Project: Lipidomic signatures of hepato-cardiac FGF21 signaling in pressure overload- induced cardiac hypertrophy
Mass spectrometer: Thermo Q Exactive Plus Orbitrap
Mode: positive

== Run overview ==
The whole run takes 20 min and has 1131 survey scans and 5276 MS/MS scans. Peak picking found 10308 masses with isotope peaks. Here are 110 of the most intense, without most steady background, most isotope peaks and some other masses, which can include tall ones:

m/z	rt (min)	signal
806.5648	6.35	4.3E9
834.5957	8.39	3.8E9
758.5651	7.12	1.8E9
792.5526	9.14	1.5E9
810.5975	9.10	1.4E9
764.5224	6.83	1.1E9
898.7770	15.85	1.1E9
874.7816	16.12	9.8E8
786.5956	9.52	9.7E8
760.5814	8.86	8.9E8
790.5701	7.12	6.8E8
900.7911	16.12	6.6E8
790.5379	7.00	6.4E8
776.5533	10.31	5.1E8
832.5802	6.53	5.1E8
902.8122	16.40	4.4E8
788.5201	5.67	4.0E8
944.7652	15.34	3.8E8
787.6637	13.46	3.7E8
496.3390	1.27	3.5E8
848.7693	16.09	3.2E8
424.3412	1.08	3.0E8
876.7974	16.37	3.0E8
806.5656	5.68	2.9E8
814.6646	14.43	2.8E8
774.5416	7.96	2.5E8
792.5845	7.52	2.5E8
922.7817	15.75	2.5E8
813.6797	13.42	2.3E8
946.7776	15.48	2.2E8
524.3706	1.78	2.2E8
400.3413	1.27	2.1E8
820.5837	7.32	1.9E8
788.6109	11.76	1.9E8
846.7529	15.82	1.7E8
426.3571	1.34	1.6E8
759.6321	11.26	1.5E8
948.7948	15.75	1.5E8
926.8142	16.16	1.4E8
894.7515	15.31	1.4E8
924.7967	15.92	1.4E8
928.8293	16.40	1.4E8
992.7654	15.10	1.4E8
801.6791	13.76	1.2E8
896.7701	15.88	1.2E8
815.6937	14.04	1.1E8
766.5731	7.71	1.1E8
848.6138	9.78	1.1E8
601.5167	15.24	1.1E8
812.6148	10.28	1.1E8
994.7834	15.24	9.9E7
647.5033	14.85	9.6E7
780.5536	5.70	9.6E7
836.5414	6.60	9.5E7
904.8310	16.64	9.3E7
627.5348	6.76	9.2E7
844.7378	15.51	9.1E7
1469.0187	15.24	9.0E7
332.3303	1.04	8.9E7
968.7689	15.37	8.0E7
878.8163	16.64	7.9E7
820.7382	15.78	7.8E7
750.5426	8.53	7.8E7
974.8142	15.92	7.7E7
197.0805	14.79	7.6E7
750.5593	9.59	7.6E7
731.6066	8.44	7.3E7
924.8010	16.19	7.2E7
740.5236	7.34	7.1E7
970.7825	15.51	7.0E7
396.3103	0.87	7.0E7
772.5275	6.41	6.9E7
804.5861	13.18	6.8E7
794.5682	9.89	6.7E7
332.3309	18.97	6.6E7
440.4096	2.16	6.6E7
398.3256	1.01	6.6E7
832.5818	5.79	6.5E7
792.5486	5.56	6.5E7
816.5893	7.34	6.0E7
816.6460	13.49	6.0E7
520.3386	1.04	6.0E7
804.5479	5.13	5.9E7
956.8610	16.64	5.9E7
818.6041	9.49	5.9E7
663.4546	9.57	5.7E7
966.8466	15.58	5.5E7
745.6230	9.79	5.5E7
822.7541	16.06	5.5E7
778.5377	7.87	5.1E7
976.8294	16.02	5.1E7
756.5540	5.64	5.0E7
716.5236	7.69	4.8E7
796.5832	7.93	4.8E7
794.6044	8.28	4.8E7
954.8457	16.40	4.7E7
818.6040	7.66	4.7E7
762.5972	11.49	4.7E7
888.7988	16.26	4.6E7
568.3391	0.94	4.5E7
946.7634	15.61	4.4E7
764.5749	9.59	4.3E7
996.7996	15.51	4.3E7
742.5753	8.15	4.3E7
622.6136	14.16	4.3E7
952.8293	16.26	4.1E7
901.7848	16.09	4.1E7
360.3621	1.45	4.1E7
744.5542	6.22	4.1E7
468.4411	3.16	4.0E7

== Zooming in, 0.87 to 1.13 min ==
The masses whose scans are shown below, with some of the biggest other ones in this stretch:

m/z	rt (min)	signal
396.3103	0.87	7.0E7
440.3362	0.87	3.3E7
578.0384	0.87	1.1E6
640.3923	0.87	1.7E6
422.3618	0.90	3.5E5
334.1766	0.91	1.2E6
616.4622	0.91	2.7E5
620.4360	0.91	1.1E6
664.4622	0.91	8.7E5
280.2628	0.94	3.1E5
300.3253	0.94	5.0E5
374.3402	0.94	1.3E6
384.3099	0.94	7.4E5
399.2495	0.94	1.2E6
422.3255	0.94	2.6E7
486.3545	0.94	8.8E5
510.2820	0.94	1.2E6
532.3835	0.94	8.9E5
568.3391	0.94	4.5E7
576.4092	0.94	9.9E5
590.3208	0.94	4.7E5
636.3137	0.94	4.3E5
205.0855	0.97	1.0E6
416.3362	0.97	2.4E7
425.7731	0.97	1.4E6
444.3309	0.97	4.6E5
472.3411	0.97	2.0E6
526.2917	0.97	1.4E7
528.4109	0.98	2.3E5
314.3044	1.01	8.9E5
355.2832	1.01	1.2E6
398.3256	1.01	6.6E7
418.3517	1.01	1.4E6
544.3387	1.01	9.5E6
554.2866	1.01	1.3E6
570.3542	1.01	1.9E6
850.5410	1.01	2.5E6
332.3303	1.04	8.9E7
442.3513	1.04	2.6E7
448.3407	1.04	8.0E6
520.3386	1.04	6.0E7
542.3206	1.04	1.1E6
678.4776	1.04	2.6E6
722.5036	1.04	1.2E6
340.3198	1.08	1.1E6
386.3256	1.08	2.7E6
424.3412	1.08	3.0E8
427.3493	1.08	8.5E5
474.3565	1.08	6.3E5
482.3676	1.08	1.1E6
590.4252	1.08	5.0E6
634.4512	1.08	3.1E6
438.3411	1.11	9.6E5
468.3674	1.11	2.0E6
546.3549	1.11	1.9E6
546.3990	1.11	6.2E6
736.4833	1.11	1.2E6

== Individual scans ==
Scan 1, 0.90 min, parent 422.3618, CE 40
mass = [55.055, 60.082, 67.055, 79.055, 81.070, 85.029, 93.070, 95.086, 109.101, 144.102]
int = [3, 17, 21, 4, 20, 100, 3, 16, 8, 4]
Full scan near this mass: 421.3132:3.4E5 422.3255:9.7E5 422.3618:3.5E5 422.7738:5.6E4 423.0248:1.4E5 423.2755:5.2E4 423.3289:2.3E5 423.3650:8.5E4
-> Composition C26H48NO3+; not identified further. (p = 1.00). Class: Fatty Acyls.
Fragment ions: 144.102 C7H14NO2+; 109.101 C8H13+; 95.086 C7H11+; 85.029 C4H5O2+; 81.070 C6H9+; 67.055 C5H7+; 60.082 C3H10N+
Ranked candidates for C26H48NO3 [M]+: CCC=CCC=CCC=CCCCCCCCCCOC(CC(=O)O)C[N+](C)(C)C (in silico), p=14%; other, p=86%

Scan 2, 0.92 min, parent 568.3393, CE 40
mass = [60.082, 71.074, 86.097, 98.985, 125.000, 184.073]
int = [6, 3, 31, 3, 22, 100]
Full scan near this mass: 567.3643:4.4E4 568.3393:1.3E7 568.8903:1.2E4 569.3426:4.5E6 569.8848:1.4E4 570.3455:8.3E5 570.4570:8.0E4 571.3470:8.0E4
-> lysophosphatidylcholine; LPC 22:6; C30H50NO7P; [M+H]+. Double-bond position and branching are not determined.
Fragment ions: 184.073 C5H15NO4P+; 125.000 C2H6O4P+; 86.097 C5H12N+; 60.082 C3H10N+

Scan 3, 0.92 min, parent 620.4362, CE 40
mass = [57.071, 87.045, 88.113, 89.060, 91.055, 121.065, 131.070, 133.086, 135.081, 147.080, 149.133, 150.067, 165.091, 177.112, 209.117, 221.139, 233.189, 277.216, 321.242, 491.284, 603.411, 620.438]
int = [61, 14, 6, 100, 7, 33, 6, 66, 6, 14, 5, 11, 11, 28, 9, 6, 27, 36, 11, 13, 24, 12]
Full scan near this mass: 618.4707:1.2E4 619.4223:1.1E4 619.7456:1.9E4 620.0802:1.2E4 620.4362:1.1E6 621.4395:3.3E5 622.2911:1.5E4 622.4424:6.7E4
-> Composition C32H62NO10+; not identified further. (p = 1.00).
Fragment ions: 620.438 C32H62NO10+ (precursor); 603.411 C32H59O10+; 491.284 C24H43O10+; 321.242 C20H33O3+; 277.216 C18H29O2+; 221.139 C10H21O5+; 209.117 C12H17O3+; 177.112 C8H17O4+; 165.091 C10H13O2+; 150.067 C9H10O2+•; 149.133 C11H17+; 147.080 C10H11O+; 135.081 C9H11O+; 133.086 C6H13O3+; 131.070 C6H11O3+; 121.065 C8H9O+; 91.055 C7H7+; 89.060 C4H9O2+; 87.045 C4H7O2+; 57.071 C4H9+

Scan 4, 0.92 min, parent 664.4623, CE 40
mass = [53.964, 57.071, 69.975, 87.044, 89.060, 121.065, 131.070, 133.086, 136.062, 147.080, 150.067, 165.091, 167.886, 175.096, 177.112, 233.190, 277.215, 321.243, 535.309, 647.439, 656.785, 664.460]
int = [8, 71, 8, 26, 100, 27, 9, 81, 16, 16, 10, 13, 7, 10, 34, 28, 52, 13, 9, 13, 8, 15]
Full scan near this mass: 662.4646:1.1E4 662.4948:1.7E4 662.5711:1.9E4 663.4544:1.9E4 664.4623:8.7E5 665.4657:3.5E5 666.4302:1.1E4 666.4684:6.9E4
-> C34H66NO11+; most likely C34H62O11 as [M+NH4]+. No structure assigned. (p = 0.98).
Fragment ions: 664.460 C34H66NO11+ (precursor); 647.439 C34H63O11+; 321.243 C20H33O3+; 233.190 C16H25O+; 177.112 C8H17O4+; 165.091 C10H13O2+; 147.080 C10H11O+; 133.086 C6H13O3+; 131.070 C6H11O3+; 121.065 C8H9O+; 89.060 C4H9O2+; 87.044 C4H7O2+; 57.071 C4H9+
Ranked candidates for C34H62O11 [M+NH4]+: Oxtoxynol-10, CC(C)(C)CC(C)(C)c1ccc(OCCOCCOCCOCCOCCOCCOCCOCCOCCOCCO)cc1, p=48%; CCCCCCCCc1ccc(OCCOCCOCCOCCOCCOCCOCCOCCOCCOCCO)cc1, p=10%; other, p=42%

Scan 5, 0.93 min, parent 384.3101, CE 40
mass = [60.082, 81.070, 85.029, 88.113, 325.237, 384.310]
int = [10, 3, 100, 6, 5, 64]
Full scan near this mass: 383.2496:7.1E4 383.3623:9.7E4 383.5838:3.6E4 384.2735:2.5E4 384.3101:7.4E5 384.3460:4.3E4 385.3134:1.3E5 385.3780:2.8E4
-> CAR 15:1, C22H41NO4, [M+H]+; acylcarnitine by its class-specific fragments.
Fragment ions: 384.310 C22H42NO4+ (precursor); 325.237 C19H33O4+; 88.113 C5H14N+; 85.029 C4H5O2+; 60.082 C3H10N+

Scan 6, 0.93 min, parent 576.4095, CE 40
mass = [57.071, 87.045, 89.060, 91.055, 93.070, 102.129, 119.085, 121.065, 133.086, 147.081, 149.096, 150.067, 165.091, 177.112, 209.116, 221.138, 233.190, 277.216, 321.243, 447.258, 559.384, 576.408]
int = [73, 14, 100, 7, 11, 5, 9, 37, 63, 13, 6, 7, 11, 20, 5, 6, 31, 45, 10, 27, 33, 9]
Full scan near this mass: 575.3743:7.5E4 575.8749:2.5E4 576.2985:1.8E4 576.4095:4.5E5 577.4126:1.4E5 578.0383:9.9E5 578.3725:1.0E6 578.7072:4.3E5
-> Composition C30H58NO9+; not identified further. (p = 1.00).
Fragment ions: 576.408 C30H58NO9+ (precursor); 559.384 C30H55O9+; 447.258 C22H39O9+; 277.216 C18H29O2+; 233.190 C16H25O+; 221.138 C10H21O5+; 177.112 C8H17O4+; 165.091 C10H13O2+; 149.096 C10H13O+; 147.081 C10H11O+; 133.086 C6H13O3+; 121.065 C8H9O+; 119.085 C9H11+; 93.070 C7H9+; 91.055 C7H7+; 89.060 C4H9O2+; 87.045 C4H7O2+; 57.071 C4H9+

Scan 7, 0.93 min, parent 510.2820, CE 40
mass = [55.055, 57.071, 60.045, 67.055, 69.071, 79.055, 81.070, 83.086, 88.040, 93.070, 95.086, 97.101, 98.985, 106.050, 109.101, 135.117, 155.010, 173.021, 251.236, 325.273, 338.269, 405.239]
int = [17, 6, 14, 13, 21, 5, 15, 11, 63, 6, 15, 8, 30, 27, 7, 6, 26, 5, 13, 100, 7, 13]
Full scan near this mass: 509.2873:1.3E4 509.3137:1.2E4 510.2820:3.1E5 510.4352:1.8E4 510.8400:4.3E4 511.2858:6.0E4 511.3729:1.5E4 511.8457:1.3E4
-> Composition C23H45NO9P+; not identified further. (p = 1.00). Class: Glycerophospholipids.
Fragment ions: 405.239 C20H38O6P+; 338.269 C20H36NO3+; 173.021 C3H10O6P+; 155.010 C3H8O5P+; 135.117 C10H15+; 109.101 C8H13+; 106.050 C3H8NO3+; 98.985 H4O4P+; 97.101 C7H13+; 95.086 C7H11+; 93.070 C7H9+; 88.040 C3H6NO2+; 83.086 C6H11+; 81.070 C6H9+; 79.055 C6H7+; 69.071 C5H9+; 67.055 C5H7+; 60.045 C2H6NO+; 57.071 C4H9+; 55.055 C4H7+

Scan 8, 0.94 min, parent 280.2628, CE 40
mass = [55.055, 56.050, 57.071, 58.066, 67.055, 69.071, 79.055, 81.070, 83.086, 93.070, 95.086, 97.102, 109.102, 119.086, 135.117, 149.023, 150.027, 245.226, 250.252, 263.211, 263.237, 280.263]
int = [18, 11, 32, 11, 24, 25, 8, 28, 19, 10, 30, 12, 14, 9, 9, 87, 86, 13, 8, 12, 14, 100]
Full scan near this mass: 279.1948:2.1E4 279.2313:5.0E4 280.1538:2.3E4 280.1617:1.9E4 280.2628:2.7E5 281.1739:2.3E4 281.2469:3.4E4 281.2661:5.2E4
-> Ion formula probably C18H34NO+. (p = 0.88).
Fragment ions: 280.263 C18H34NO+ (precursor); 263.237 C18H31O+; 245.226 C18H29+; 135.117 C10H15+; 119.086 C9H11+; 109.102 C8H13+; 97.102 C7H13+; 95.086 C7H11+; 93.070 C7H9+; 83.086 C6H11+; 81.070 C6H9+; 79.055 C6H7+; 69.071 C5H9+; 67.055 C5H7+; 58.066 C3H8N+; 57.071 C4H9+; 56.050 C3H6N+; 55.055 C4H7+

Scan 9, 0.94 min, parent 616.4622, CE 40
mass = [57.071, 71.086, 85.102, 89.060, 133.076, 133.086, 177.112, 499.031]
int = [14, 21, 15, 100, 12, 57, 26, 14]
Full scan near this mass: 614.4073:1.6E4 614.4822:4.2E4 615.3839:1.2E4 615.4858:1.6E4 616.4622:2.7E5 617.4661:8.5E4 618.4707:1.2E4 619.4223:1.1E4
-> C30H66NO11+; most likely C30H62O11 as [M+NH4]+. No structure assigned. (p = 0.96). Class: Organooxygen compounds.
Fragment ions: 177.112 C8H17O4+; 133.086 C6H13O3+; 89.060 C4H9O2+; 85.102 C6H13+; 71.086 C5H11+; 57.071 C4H9+
Ranked candidates for C30H62O11 [M+NH4]+: CCCCCCCCCCOCCOCCOCCOCCOCCOCCOCCOCCOCCOCCO, p=46%; other, p=54%

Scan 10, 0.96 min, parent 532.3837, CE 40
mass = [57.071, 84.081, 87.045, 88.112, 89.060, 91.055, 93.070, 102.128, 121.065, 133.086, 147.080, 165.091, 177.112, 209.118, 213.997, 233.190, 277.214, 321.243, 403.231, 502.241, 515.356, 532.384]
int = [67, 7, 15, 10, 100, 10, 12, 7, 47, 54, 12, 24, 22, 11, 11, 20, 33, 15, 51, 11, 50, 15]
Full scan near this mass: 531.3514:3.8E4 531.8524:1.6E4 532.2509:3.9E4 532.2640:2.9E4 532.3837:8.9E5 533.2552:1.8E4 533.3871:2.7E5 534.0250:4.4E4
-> [M+NH4]+ of C28H50O8, probably CC(C)(C)CC(C)(C)c1ccc(OCCOCCOCCOCCOCCOCCOCCO)cc1. (p = 0.78). Class: Benzene and substituted derivatives.
Fragment ions: 532.384 C28H54NO8+ (precursor); 233.190 C16H25O+; 209.118 C12H17O3+; 165.091 C10H13O2+; 147.080 C10H11O+; 121.065 C8H9O+; 93.070 C7H9+; 91.055 C7H7+; 87.045 C4H7O2+; 57.071 C4H9+
Ranked candidates for C28H50O8 [M+NH4]+: CC(C)(C)CC(C)(C)c1ccc(OCCOCCOCCOCCOCCOCCOCCO)cc1, p=78%; other, p=22%

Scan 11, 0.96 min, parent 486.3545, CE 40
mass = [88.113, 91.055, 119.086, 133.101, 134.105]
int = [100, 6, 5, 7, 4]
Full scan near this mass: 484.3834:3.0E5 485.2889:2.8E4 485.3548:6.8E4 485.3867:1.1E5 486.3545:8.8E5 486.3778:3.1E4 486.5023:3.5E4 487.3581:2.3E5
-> Small ions: 133.101 C10H13+, 119.086 C9H11+, 91.055 C7H7+, 88.113 C5H14N+.

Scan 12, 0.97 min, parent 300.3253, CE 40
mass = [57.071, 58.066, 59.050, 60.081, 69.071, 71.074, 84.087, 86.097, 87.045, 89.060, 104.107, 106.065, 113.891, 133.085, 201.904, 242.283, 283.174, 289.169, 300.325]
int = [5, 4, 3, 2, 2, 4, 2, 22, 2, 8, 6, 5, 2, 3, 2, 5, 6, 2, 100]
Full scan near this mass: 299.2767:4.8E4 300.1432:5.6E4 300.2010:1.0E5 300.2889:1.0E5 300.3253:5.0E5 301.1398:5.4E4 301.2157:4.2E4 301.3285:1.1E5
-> Tentatively 2-hydroxypropyl-dimethyl-tetradecylazanium, CCCCCCCCCCCCCC[N+](C)(C)CC(C)O or a related isomer (C19H42NO, [M]+). (p = 0.63).
Fragment ions: 300.325 C19H42NO+ (precursor); 104.107 C5H14NO+; 86.097 C5H12N+; 69.071 C5H9+; 60.081 C3H10N+; 59.050 C3H7O+; 58.066 C3H8N+; 57.071 C4H9+

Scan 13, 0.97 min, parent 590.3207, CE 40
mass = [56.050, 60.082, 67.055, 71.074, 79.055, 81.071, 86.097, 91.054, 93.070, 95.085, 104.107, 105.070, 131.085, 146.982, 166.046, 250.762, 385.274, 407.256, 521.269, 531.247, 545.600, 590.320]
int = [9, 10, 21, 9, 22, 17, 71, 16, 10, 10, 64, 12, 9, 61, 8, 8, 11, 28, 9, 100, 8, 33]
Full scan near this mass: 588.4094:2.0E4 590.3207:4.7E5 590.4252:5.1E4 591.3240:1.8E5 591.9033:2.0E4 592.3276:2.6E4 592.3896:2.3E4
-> Appears at about the same time as scan 2, and together they fit one molecule, C30H50NO7P, as [M+H]+ there and [M+Na]+ here. Tentatively the lipid LPC 22:6 (C30H50NO7P, [M+Na]+). (p = 0.68).
Fragment ions: 590.320 C30H50NNaO7P+ (precursor); 531.247 C27H41NaO7P+; 521.269 C28H42O7P+; 146.982 C2H5NaO4P+; 131.085 C10H11+; 105.070 C8H9+; 104.107 C5H14NO+; 95.085 C7H11+; 93.070 C7H9+; 91.054 C7H7+; 86.097 C5H12N+; 81.071 C6H9+; 79.055 C6H7+; 67.055 C5H7+; 60.082 C3H10N+; 56.050 C3H6N+

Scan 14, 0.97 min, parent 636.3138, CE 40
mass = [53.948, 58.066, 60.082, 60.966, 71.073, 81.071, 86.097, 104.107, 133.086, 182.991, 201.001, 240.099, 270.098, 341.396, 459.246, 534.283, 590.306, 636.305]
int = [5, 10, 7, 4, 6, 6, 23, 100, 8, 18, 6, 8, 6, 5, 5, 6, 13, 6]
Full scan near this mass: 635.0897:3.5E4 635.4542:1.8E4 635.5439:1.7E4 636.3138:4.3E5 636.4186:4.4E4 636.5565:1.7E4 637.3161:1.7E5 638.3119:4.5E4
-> Small ions: 104.107 C5H14NO+, 86.097 C5H12N+, 81.071 C6H9+, 60.082 C3H10N+, 58.066 C3H8N+. Possible markers: 104.107 (choline), 86.097 (leucine or isoleucine immonium).

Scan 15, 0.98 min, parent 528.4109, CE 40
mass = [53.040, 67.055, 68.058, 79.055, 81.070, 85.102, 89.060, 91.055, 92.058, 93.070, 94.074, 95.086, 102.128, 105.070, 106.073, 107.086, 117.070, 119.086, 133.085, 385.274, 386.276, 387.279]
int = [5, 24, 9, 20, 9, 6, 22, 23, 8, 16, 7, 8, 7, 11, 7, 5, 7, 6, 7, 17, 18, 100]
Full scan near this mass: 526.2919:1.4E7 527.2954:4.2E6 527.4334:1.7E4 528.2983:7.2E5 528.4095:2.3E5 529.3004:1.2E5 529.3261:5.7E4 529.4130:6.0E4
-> Composition C26H58NO9+; not identified further. A better scan would help confirm this. The spectrum may be mixed.

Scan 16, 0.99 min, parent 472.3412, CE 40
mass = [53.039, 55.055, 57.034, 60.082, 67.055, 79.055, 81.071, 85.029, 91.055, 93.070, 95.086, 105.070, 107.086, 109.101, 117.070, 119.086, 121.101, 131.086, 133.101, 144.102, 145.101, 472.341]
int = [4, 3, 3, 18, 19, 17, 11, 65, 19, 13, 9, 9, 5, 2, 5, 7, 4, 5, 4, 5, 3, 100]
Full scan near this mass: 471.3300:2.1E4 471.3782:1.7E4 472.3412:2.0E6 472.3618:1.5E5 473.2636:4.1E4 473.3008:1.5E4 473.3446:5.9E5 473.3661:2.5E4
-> Composition C29H46NO4+; not identified further. (p = 1.00). Class: Fatty Acyls.
Fragment ions: 472.341 C29H46NO4+ (precursor); 145.101 C11H13+; 144.102 C7H14NO2+; 133.101 C10H13+; 131.086 C10H11+; 121.101 C9H13+; 119.086 C9H11+; 117.070 C9H9+; 107.086 C8H11+; 105.070 C8H9+; 95.086 C7H11+; 93.070 C7H9+; 91.055 C7H7+; 85.029 C4H5O2+; 81.071 C6H9+; 79.055 C6H7+; 67.055 C5H7+; 60.082 C3H10N+; 57.034 C3H5O+; 55.055 C4H7+; 53.039 C4H5+

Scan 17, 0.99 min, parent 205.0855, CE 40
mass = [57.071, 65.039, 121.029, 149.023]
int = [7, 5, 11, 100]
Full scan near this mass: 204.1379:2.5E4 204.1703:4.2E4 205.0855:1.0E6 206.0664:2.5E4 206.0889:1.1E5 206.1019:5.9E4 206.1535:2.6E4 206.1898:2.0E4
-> Composition C12H13O3+; not identified further. (p = 1.00). Class: Benzene and substituted derivatives.
Fragment ions: 149.023 C8H5O3+; 121.029 C7H5O2+; 65.039 C5H5+; 57.071 C4H9+

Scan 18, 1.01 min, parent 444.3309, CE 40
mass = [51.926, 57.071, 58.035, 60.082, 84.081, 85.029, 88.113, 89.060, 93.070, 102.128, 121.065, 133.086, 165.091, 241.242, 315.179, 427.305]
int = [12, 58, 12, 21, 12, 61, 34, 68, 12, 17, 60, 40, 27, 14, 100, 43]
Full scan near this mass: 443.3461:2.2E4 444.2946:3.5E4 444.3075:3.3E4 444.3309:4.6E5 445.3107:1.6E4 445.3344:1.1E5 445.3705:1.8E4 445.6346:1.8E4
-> Level 3: CAR 17:1;O2 | C24H45NO6 | [M+H]+. The places of the oxygens and of any double bond are not determined.
Fragment ions: 427.305 C24H43O6+; 165.091 C10H13O2+; 121.065 C8H9O+; 102.128 C6H16N+; 93.070 C7H9+; 88.113 C5H14N+; 85.029 C4H5O2+; 84.081 C5H10N+; 60.082 C3H10N+; 57.071 C4H9+

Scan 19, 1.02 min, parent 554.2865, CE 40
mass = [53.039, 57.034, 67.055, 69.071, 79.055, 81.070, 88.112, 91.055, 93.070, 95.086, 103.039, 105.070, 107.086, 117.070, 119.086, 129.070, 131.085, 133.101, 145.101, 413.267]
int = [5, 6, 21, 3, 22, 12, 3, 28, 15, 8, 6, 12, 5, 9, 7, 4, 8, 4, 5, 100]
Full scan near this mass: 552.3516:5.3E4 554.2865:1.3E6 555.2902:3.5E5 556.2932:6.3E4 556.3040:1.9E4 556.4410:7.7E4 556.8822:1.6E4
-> Best formula C28H44NO8P as [M+H]+; not identified further.
Fragment ions: 145.101 C11H13+; 131.085 C10H11+; 129.070 C10H9+; 119.086 C9H11+; 117.070 C9H9+; 107.086 C8H11+; 105.070 C8H9+; 103.039 C4H7O3+; 95.086 C7H11+; 93.070 C7H9+; 91.055 C7H7+; 81.070 C6H9+; 79.055 C6H7+; 67.055 C5H7+; 57.034 C3H5O+; 53.039 C4H5+

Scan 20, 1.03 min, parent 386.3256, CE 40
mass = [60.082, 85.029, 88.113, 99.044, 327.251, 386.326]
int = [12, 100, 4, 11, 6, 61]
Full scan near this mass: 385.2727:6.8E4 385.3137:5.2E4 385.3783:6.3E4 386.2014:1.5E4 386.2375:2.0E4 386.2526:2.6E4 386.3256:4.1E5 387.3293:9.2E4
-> Composition C22H44NO4+; not identified further. (p = 1.00). Class: Fatty Acyls.
Fragment ions: 386.326 C22H44NO4+ (precursor); 99.044 C5H7O2+; 85.029 C4H5O2+; 60.082 C3H10N+

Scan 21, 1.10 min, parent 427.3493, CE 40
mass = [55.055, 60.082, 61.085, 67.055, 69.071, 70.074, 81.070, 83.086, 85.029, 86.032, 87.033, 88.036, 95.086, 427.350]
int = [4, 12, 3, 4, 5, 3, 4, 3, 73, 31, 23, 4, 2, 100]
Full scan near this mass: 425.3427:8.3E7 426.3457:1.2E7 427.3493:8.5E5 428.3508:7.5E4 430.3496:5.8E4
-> Small ions: 85.029 C4H5O2+, 81.070 C6H9+, 69.071 C5H9+, 67.055 C5H7+, 60.082 C3H10N+, 55.055 C4H7+. Possible markers: 85.029 (the acylcarnitine marker).

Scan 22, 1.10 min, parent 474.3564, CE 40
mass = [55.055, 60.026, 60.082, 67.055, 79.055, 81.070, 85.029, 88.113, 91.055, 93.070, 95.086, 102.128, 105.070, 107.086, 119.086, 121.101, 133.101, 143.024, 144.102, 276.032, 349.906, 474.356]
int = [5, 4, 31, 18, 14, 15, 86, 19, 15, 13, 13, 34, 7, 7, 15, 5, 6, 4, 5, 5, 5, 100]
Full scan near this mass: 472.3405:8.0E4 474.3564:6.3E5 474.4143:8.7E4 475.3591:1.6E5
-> Candidate ion formulas, none certain: C29H48NO4+, score 0.86. Assuming C29H48NO4+: peaks explained: 144.102 C7H14NO2+, 133.101 C10H13+, 121.101 C9H13+, 119.086 C9H11+, 107.086 C8H11+, 105.070 C8H9+, 102.128 C6H16N+, 95.086 C7H11+, 93.070 C7H9+, 91.055 C7H7+, 88.113 C5H14N+, 85.029 C4H5O2+, 81.070 C6H9+, 79.055 C6H7+, 67.055 C5H7+, 60.082 C3H10N+, 55.055 C4H7+.

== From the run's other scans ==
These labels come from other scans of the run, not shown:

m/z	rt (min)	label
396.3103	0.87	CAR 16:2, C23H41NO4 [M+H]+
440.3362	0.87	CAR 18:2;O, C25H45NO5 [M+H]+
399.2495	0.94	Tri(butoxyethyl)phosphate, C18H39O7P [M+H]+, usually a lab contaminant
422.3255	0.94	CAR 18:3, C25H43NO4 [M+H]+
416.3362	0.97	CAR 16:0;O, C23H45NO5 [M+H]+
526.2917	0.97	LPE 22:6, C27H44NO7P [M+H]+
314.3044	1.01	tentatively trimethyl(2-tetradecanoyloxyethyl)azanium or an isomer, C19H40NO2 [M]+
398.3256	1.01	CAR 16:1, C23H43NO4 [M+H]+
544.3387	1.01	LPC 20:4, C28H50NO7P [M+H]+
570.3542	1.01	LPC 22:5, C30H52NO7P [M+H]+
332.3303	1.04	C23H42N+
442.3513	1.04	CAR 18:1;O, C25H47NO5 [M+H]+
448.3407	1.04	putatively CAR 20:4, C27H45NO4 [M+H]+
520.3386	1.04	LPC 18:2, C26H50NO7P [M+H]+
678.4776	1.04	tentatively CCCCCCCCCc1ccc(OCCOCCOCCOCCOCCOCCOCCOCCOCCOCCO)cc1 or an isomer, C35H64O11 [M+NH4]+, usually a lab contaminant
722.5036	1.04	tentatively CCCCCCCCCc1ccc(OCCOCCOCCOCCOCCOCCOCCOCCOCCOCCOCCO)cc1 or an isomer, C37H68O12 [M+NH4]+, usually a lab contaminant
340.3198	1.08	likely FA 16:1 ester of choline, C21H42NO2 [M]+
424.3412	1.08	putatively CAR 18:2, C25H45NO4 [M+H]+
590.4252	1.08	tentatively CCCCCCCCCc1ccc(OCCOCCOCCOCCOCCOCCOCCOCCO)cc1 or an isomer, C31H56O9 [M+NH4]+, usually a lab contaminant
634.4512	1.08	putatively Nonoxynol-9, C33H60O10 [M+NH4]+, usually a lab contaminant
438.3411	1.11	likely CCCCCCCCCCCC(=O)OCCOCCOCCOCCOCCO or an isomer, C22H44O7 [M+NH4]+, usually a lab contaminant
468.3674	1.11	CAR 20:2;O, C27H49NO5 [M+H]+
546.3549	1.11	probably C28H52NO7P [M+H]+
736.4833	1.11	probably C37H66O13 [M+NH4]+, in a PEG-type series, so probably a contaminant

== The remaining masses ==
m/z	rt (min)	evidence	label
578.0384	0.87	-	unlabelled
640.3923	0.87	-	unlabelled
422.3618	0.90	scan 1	C26H48NO3+
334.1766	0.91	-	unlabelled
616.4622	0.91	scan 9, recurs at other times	probably C30H62O11 [M+NH4]+ (perhaps background, or a peak's tail)
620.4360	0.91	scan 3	C32H62NO10+
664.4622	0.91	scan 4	probably C34H62O11 [M+NH4]+
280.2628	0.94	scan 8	tentatively C18H34NO+
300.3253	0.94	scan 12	tentatively 2-hydroxypropyl-dimethyl-tetradecylazanium or an isomer, C19H42NO [M]+, usually a lab contaminant
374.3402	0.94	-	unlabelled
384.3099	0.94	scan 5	CAR 15:1, C22H41NO4 [M+H]+
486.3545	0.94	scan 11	unlabelled
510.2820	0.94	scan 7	C23H45NO9P+
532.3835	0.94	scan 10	likely CC(C)(C)CC(C)(C)c1ccc(OCCOCCOCCOCCOCCOCCOCCO)cc1, C28H50O8 [M+NH4]+, usually a lab contaminant
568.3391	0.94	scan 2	LPC 22:6, C30H50NO7P [M+H]+
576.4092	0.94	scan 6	C30H58NO9+
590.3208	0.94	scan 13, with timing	probably [M+Na]+ of the molecule that gives 568.3391 (LPC 22:6)
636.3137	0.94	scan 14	unlabelled
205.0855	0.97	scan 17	C12H13O3+
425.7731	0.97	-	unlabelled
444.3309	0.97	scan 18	CAR 17:1;O2, C24H45NO6 [M+H]+
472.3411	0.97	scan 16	C29H46NO4+
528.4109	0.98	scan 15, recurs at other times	probably C26H58NO9+ (the spectrum may be mixed) (perhaps background, or a peak's tail)
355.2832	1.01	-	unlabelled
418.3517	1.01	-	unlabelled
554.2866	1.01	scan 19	probably C28H44NO8P [M+H]+
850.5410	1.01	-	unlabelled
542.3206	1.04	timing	probably [M+Na]+ of the molecule that gives 520.3386 (LPC 18:2)
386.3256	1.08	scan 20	C22H44NO4+
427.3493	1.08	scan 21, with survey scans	probably an isotope peak of 424.3412
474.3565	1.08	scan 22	unlabelled
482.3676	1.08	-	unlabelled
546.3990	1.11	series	likely an ethoxylated polymer, one of a series with steps of C2H4O

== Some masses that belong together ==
- At 0.94 min, 2 masses probably come from one molecule, LPC 22:6 (C30H50NO7P): 568.3391 [M+H]+ and 590.3208 [M+Na]+.
- At 1.04 min, 2 masses probably come from one molecule, LPC 18:2 (C26H50NO7P): 520.3386 [M+H]+ and 542.3206 [M+Na]+.